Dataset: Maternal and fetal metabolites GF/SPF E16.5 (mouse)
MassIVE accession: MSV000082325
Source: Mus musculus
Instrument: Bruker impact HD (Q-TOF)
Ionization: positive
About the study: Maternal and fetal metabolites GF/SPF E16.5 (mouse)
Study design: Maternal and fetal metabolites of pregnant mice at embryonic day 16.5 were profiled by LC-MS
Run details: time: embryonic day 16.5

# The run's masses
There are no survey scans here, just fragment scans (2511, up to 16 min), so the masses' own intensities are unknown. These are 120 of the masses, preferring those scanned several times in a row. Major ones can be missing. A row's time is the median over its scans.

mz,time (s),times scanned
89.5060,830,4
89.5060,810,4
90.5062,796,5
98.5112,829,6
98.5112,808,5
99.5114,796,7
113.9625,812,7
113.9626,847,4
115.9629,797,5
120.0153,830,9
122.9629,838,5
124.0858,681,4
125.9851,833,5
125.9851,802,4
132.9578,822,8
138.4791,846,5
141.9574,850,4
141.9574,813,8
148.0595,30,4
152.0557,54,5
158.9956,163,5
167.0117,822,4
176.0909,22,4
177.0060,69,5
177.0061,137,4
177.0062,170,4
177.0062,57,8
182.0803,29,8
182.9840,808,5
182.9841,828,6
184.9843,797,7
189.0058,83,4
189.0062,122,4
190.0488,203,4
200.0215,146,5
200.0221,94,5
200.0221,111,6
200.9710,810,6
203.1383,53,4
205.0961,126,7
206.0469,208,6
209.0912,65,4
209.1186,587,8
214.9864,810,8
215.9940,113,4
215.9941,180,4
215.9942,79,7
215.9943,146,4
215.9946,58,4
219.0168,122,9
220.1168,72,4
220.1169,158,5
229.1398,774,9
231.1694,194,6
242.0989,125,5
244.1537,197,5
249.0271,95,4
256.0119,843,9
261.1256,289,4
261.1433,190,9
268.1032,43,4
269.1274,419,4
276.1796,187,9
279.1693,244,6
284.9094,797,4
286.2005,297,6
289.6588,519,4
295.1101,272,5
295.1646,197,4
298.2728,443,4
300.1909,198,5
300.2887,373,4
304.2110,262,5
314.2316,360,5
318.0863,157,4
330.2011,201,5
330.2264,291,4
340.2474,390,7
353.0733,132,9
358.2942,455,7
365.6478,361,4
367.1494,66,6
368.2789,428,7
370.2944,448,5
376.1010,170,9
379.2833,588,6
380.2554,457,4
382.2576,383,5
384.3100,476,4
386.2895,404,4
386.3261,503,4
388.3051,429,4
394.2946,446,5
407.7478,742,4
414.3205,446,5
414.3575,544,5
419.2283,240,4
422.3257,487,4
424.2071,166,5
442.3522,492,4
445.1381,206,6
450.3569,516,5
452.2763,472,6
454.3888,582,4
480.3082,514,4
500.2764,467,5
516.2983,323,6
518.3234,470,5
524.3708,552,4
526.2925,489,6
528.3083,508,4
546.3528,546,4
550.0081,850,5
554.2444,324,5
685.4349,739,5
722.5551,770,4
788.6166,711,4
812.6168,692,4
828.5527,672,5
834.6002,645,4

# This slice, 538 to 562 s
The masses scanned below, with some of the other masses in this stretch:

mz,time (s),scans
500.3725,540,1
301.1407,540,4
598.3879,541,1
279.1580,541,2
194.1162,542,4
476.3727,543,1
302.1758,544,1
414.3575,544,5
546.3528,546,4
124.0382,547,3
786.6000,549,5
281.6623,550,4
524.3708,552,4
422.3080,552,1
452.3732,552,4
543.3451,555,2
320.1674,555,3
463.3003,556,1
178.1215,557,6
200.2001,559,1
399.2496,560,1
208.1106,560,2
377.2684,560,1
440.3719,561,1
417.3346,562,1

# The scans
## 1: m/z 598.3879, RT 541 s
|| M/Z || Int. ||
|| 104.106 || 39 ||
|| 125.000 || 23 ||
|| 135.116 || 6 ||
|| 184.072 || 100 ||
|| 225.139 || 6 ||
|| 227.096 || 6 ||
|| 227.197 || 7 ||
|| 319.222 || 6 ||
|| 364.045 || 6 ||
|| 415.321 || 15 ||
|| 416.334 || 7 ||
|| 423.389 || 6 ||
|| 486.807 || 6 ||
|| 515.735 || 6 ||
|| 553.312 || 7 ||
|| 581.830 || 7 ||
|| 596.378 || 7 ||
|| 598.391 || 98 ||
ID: Level 3: LPC 24:5 | C32H56NO7P | [M+H]+.
Peaks: 104.106 = C5H14NO+; 125.000 = C2H6O4P+; 135.116 = C10H15+; 184.072 = C5H15NO4P+

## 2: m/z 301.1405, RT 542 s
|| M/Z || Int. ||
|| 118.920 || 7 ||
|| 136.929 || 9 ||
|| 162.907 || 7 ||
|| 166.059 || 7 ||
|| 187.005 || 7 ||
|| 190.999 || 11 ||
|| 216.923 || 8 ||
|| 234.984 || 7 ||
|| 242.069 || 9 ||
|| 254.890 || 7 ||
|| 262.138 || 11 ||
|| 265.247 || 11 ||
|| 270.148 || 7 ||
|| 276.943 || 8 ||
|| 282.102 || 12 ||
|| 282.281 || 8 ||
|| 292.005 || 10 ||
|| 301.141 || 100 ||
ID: Ion formula probably C18H21O4+. Possibly formed in the source.

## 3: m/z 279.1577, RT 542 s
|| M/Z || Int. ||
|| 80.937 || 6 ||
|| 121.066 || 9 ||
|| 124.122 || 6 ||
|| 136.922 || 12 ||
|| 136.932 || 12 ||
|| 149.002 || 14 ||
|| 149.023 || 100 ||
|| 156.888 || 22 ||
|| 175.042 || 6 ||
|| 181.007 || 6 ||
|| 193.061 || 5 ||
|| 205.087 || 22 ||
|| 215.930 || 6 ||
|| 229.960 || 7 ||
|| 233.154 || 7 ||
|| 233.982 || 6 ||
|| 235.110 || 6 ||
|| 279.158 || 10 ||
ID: [M+H]+ of C16H22O4; a weak lead is Dibutyl phthalate, CCCCOC(=O)c1ccccc1C(=O)OCCCC or something close to it. Class: Benzene and substituted derivatives.
Candidates for C16H22O4 [M+H]+, with the chance of each: Dibutyl phthalate, CCCCOC(=O)c1ccccc1C(=O)OCCCC (0.39); Butyl isobutyl phthalate, CCCCOC(=O)c1ccccc1C(=O)OCC(C)C (0.09); none of these (0.52)
Peaks: 149.023 = C8H5O3+; 233.154 = C15H21O2+ (CH2O2 lost); 279.158 = C16H23O4+ precursor

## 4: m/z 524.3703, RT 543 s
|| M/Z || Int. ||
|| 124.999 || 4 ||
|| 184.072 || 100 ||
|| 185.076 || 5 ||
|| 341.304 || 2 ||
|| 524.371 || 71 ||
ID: The ion is C26H55NO7P+. Class: Glycerophospholipids.
Peaks: 184.072 = C5H15NO4P+; 524.371 = C26H55NO7P+ precursor

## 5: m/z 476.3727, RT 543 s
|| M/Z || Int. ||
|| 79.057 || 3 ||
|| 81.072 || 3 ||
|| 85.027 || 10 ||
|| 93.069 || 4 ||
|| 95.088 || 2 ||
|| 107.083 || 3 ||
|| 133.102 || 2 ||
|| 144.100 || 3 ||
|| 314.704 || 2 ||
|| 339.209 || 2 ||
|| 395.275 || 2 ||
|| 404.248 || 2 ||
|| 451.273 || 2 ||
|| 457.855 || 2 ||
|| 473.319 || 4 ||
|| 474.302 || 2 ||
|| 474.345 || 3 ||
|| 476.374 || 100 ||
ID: Ion formula probably C29H50NO4+.

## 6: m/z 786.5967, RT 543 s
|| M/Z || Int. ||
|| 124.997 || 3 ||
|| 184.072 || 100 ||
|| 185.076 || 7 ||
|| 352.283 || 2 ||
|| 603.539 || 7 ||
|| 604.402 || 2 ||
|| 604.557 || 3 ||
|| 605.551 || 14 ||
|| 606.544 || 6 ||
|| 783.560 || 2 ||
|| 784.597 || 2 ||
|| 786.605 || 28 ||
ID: [M+H]+ of PC 36:2, C44H84NO8P (rule-based lipid annotation).
Peaks: 184.072 = C5H15NO4P+; 605.551 = C39H73O4+; 606.544 = C38H72NO4+

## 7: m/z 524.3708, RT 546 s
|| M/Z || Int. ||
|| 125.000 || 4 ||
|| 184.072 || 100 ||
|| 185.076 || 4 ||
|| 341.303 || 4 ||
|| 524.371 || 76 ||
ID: The ion is C26H55NO7P+. Class: Glycerophospholipids.
Peaks: 125.000 = C2H6O4P+; 184.072 = C5H15NO4P+; 341.303 = C21H41O3+; 524.371 = C26H55NO7P+ precursor

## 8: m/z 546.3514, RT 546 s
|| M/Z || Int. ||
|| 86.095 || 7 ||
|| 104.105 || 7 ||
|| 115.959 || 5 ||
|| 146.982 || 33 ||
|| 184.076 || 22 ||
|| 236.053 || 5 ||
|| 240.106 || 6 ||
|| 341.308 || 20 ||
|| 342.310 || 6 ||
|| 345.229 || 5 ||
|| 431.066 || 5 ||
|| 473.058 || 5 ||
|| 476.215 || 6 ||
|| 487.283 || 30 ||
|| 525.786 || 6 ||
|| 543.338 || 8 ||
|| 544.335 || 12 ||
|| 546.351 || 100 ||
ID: Ion formula probably C26H54NNaO7P+.

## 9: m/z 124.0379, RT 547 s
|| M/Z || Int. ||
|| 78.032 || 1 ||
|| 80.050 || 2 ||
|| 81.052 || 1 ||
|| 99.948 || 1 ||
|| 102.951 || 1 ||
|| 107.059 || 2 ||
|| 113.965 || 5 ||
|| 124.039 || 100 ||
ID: The ion is C6H6NO2+. This scan alone may not settle the call.

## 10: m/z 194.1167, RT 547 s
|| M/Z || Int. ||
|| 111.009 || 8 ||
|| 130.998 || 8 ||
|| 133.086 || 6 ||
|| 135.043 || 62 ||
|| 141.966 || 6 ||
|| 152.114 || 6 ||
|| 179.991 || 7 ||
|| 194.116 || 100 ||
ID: Likely formula C11H15NO2 ([M+H]+, ion C11H16NO2+).
Candidates for C11H15NO2 [M+H]+, with the chance of each: CNC(C)Cc1cccc(C(=O)O)c1 (in silico) (0.07); 1,3-Benzodioxolylbutanamine, CCC(N)Cc1ccc2c(c1)OCO2 (0.03); none of these (0.90)
Peaks: 135.043 = C8H7O2+ (C3H9N lost); 194.116 = C11H16NO2+ precursor

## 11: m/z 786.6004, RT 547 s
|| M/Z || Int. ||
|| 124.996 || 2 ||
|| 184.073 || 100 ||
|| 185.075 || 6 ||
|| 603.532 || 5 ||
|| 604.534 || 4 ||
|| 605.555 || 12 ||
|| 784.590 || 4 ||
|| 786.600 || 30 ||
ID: Lipid: PC 36:2 (C44H84NO8P, [M+H]+).
Peaks: 603.532 = C39H71O4+; 605.555 = C36H78O4P+; 786.600 = C44H85NO8P+ precursor

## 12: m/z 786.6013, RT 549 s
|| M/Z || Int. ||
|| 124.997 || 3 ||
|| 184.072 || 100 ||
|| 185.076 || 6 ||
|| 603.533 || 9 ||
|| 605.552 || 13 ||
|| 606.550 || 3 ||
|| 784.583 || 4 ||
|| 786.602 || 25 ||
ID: [M+H]+ of PC 36:2, C44H84NO8P (rule-based lipid annotation).
Peaks: 184.072 = C5H15NO4P+; 603.533 = C39H71O4+; 786.602 = C44H85NO8P+ precursor

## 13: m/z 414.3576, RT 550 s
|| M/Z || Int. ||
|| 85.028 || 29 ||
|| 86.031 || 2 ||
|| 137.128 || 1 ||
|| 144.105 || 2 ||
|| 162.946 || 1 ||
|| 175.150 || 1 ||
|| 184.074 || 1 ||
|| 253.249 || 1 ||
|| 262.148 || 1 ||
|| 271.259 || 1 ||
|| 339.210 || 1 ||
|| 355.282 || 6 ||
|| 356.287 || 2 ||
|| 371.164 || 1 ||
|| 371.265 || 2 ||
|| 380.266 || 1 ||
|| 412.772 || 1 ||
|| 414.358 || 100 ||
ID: The ion is C24H48NO4+. Class: Fatty Acyls.
Peaks: 85.028 = C4H5O2+; 253.249 = C17H33O+; 355.282 = C21H39O4+ (C3H9N lost); 414.358 = C24H48NO4+ precursor

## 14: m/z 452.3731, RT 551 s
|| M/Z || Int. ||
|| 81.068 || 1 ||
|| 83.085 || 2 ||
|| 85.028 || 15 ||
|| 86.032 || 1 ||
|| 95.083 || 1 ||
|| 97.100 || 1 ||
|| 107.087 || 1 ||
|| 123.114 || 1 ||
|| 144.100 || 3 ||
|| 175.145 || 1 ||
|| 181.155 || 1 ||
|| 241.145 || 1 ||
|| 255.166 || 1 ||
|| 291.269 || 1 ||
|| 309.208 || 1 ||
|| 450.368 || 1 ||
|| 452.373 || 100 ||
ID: Ion formula probably C27H50NO4+. This scan alone may not settle the call.
Peaks: 83.085 = C6H11+; 85.028 = C4H5O2+; 97.100 = C7H13+; 144.100 = C7H14NO2+

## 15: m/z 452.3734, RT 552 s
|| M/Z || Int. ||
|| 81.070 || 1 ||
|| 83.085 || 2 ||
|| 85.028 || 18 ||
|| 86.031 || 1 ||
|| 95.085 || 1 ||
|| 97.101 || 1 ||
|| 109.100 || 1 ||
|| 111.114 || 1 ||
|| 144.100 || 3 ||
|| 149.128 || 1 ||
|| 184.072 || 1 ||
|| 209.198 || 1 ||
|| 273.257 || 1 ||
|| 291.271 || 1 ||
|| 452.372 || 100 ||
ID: The ion is C27H50NO4+. Class: Fatty Acyls.
Peaks: 83.085 = C6H11+; 85.028 = C4H5O2+; 97.101 = C7H13+; 144.100 = C7H14NO2+; 452.372 = C27H50NO4+ precursor

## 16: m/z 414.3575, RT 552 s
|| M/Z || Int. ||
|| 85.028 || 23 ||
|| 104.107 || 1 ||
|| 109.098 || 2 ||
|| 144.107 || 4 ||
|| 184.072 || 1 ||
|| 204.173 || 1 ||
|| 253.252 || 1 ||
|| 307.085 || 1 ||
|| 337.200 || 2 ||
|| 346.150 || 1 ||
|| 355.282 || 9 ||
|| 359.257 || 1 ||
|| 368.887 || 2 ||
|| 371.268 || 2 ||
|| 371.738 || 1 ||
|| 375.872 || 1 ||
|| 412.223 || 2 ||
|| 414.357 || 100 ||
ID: Ion formula probably C24H48NO4+. Class: Fatty Acyls.
Peaks: 85.028 = C4H5O2+; 104.107 = C5H14NO+; 204.173 = C14H22N+; 253.252 = C17H33O+; 355.282 = C21H39O4+ (C3H9N lost); 414.357 = C24H48NO4+ precursor

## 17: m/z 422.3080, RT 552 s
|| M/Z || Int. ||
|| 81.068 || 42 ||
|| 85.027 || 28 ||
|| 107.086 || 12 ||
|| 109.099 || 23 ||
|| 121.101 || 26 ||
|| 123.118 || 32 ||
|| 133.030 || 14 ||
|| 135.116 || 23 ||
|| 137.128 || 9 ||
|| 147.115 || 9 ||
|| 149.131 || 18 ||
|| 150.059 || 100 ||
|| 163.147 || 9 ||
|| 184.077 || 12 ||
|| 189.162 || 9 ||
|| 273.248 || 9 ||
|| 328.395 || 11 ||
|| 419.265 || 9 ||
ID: By mass alone: 163.147 C12H19+, 135.116 C10H15+, 121.101 C9H13+.

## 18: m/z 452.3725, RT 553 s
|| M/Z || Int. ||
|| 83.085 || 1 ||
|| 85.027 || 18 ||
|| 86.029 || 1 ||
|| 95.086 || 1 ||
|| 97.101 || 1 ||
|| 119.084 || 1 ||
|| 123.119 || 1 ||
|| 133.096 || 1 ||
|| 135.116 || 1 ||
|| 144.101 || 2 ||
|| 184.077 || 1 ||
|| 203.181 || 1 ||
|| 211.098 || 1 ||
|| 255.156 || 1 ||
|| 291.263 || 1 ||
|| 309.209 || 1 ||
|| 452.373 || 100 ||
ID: The ion is C27H50NO4+. Class: Fatty Acyls.
Peaks: 83.085 = C6H11+; 85.027 = C4H5O2+; 95.086 = C7H11+; 97.101 = C7H13+; 119.084 = C9H11+; 144.101 = C7H14NO2+; 452.373 = C27H50NO4+ precursor

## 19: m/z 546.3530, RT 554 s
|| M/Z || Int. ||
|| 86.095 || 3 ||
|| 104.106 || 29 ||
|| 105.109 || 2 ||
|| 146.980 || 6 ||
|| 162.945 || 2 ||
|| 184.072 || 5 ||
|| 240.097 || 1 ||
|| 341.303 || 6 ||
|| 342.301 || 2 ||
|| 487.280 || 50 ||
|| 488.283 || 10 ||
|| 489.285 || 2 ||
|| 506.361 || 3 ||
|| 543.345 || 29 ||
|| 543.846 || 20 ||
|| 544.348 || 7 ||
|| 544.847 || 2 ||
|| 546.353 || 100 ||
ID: Probably LPC 18:0, C26H54NO7P, as [M+Na]+.
Peaks: 86.095 = C5H12N+; 104.106 = C5H14NO+; 146.980 = C2H5NaO4P+; 341.303 = C21H41O3+; 487.280 = C23H45NaO7P+ (C3H9N lost); 506.361 = C26H53NO6P+ (HNaO lost)

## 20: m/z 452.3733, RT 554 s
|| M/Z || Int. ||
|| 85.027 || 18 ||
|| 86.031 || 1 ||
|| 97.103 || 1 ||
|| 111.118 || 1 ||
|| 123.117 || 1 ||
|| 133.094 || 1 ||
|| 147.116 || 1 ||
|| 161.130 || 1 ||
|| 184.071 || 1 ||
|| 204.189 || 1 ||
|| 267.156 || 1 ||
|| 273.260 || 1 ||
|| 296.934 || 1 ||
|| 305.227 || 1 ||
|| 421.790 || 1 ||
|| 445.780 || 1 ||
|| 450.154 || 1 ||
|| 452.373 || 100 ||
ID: Ion formula probably C27H50NO4+. Class: Fatty Acyls.
Peaks: 85.027 = C4H5O2+; 123.117 = C9H15+; 147.116 = C11H15+; 452.373 = C27H50NO4+ precursor

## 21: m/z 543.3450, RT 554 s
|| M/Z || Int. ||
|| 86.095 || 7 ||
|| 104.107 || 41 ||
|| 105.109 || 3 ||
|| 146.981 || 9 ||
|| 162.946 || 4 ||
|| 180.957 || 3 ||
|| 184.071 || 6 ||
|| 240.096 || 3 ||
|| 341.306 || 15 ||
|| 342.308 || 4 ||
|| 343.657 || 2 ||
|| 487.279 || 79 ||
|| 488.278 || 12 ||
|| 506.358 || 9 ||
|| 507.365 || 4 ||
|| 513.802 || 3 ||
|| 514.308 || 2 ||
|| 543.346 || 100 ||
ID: Mass differences fit C4H8 to 487.279. By mass alone: 104.107 C5H14NO+, 86.095 C5H12N+. Often a marker: 104.107 (choline); isomers are possible.

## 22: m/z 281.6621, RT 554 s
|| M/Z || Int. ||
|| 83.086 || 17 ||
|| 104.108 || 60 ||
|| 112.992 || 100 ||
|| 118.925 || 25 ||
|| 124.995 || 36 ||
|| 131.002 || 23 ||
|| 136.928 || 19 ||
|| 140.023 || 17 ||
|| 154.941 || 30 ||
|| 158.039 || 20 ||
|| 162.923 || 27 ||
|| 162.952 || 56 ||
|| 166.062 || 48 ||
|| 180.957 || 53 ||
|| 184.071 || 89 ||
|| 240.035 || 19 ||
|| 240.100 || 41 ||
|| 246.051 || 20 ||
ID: Unassigned.

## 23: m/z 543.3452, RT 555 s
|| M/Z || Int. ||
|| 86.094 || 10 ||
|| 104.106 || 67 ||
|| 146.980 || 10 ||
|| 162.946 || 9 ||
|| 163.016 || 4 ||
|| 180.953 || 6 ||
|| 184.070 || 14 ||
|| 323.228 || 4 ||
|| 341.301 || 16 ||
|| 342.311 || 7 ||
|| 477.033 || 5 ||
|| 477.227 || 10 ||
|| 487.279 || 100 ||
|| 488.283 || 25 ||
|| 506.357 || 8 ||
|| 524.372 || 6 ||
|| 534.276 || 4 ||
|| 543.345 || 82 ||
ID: Mass differences fit C4H8 to 487.279. By mass alone: 104.106 C5H14NO+. Often a marker: 104.106 (choline); isomers are possible.

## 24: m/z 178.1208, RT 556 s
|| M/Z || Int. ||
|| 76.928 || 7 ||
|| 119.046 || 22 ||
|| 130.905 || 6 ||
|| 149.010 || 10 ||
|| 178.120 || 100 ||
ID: Ion formula probably C11H16NO+. This scan alone may not settle the call.

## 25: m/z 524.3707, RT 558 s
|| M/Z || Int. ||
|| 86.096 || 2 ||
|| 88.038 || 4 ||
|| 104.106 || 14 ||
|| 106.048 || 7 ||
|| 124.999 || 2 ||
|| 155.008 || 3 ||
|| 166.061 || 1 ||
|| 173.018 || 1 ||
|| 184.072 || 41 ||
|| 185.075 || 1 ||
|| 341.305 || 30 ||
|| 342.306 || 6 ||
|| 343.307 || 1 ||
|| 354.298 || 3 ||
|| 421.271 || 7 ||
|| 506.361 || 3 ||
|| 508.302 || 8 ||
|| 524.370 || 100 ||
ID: Lipid: LPC 18:0 (C26H54NO7P, [M+H]+).
Peaks: 88.038 = C3H6NO2+; 104.106 = C5H14NO+; 106.048 = C3H8NO3+; 124.999 = C2H6O4P+; 155.008 = C3H8O5P+; 184.072 = C5H15NO4P+; 354.298 = C21H40NO3+; 506.361 = C26H53NO6P+ (H2O lost); 524.370 = C26H55NO7P+ precursor

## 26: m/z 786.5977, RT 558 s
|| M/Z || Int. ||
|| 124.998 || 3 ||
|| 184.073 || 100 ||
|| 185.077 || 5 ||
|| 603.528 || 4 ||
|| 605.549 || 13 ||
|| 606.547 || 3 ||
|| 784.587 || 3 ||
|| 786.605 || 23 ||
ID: Lipid: PC 36:2 (C44H84NO8P, [M+H]+).
Peaks: 184.073 = C5H15NO4P+; 605.549 = C39H73O4+; 786.605 = C44H85NO8P+ precursor

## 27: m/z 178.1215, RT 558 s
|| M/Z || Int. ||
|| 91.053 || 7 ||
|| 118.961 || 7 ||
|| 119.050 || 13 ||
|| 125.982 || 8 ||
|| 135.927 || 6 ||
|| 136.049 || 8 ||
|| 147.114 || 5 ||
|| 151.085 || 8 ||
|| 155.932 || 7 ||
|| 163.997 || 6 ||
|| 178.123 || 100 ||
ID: The ion is C11H16NO+. This scan alone may not settle the call.

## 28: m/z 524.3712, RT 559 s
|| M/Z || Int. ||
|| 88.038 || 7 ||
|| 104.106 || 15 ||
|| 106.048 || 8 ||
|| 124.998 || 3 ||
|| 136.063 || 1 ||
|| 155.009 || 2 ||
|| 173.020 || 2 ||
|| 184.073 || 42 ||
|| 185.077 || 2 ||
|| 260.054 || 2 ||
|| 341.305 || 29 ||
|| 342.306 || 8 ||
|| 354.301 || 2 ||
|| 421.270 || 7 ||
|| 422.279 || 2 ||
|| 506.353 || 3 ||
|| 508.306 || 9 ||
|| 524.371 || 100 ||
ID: LPC 18:0, C26H54NO7P, [M+H]+; lysophosphatidylcholine by its class-specific fragments.
Peaks: 88.038 = C3H6NO2+; 104.106 = C5H14NO+; 106.048 = C3H8NO3+; 124.998 = C2H6O4P+; 173.020 = C3H10O6P+; 184.073 = C5H15NO4P+; 421.270 = C21H42O6P+; 506.353 = C26H53NO6P+ (H2O lost); 524.371 = C26H55NO7P+ precursor

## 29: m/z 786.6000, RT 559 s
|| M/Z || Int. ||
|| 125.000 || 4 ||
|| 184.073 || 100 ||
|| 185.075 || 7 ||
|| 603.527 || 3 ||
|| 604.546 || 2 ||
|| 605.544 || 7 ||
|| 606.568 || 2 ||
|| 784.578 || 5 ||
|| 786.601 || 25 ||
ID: Fragments are those of a phosphatidylcholine. Mass fits PC 36:2, C44H84NO8P, as [M+H]+.
Peaks: 125.000 = C2H6O4P+; 605.544 = C39H73O4+; 786.601 = C44H85NO8P+ precursor

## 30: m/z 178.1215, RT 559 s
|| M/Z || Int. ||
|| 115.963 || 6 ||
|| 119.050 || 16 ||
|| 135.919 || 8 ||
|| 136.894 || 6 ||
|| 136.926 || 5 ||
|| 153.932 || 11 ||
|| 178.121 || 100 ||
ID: The ion is C11H16NO+. This scan alone may not settle the call.

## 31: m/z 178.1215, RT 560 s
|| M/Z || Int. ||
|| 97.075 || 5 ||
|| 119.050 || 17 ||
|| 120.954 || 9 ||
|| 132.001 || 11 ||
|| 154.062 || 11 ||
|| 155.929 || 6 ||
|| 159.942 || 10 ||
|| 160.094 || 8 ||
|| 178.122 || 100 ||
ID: The ion is C11H16NO+. This scan alone may not settle the call.

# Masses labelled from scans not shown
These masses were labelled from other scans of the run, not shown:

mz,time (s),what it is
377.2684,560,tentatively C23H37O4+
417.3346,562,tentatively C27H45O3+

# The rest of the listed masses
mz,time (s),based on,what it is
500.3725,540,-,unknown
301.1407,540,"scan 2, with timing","tentatively C18H21O4+, though it may just be [M+Na]+ of the molecule that gives 279.1580 (tentatively Dibutyl phthalate or an isomer), usually a lab contaminant"
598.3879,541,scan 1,"LPC 24:5, C32H56NO7P [M+H]+"
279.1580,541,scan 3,"tentatively Dibutyl phthalate or an isomer, C16H22O4 [M+H]+, usually a lab contaminant"
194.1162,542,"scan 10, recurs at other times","probably C11H15NO2 [M+H]+ (perhaps background, or a peak's tail)"
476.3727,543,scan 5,tentatively C29H50NO4+
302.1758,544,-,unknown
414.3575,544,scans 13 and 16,C24H48NO4+
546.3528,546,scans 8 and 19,"likely LPC 18:0, C26H54NO7P [M+Na]+"
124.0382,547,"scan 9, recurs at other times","probably C6H6NO2+ (perhaps background, or a peak's tail)"
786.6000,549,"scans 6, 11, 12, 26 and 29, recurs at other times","PC 36:2, C44H84NO8P [M+H]+ (perhaps background, or a peak's tail)"
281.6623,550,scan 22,unknown
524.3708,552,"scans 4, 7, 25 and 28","LPC 18:0, C26H54NO7P [M+H]+"
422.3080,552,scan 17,unknown
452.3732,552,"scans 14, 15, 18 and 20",tentatively C27H50NO4+
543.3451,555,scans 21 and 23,unknown
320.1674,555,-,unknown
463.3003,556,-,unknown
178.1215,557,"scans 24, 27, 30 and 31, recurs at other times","tentatively C11H16NO+ (perhaps background, or a peak's tail)"
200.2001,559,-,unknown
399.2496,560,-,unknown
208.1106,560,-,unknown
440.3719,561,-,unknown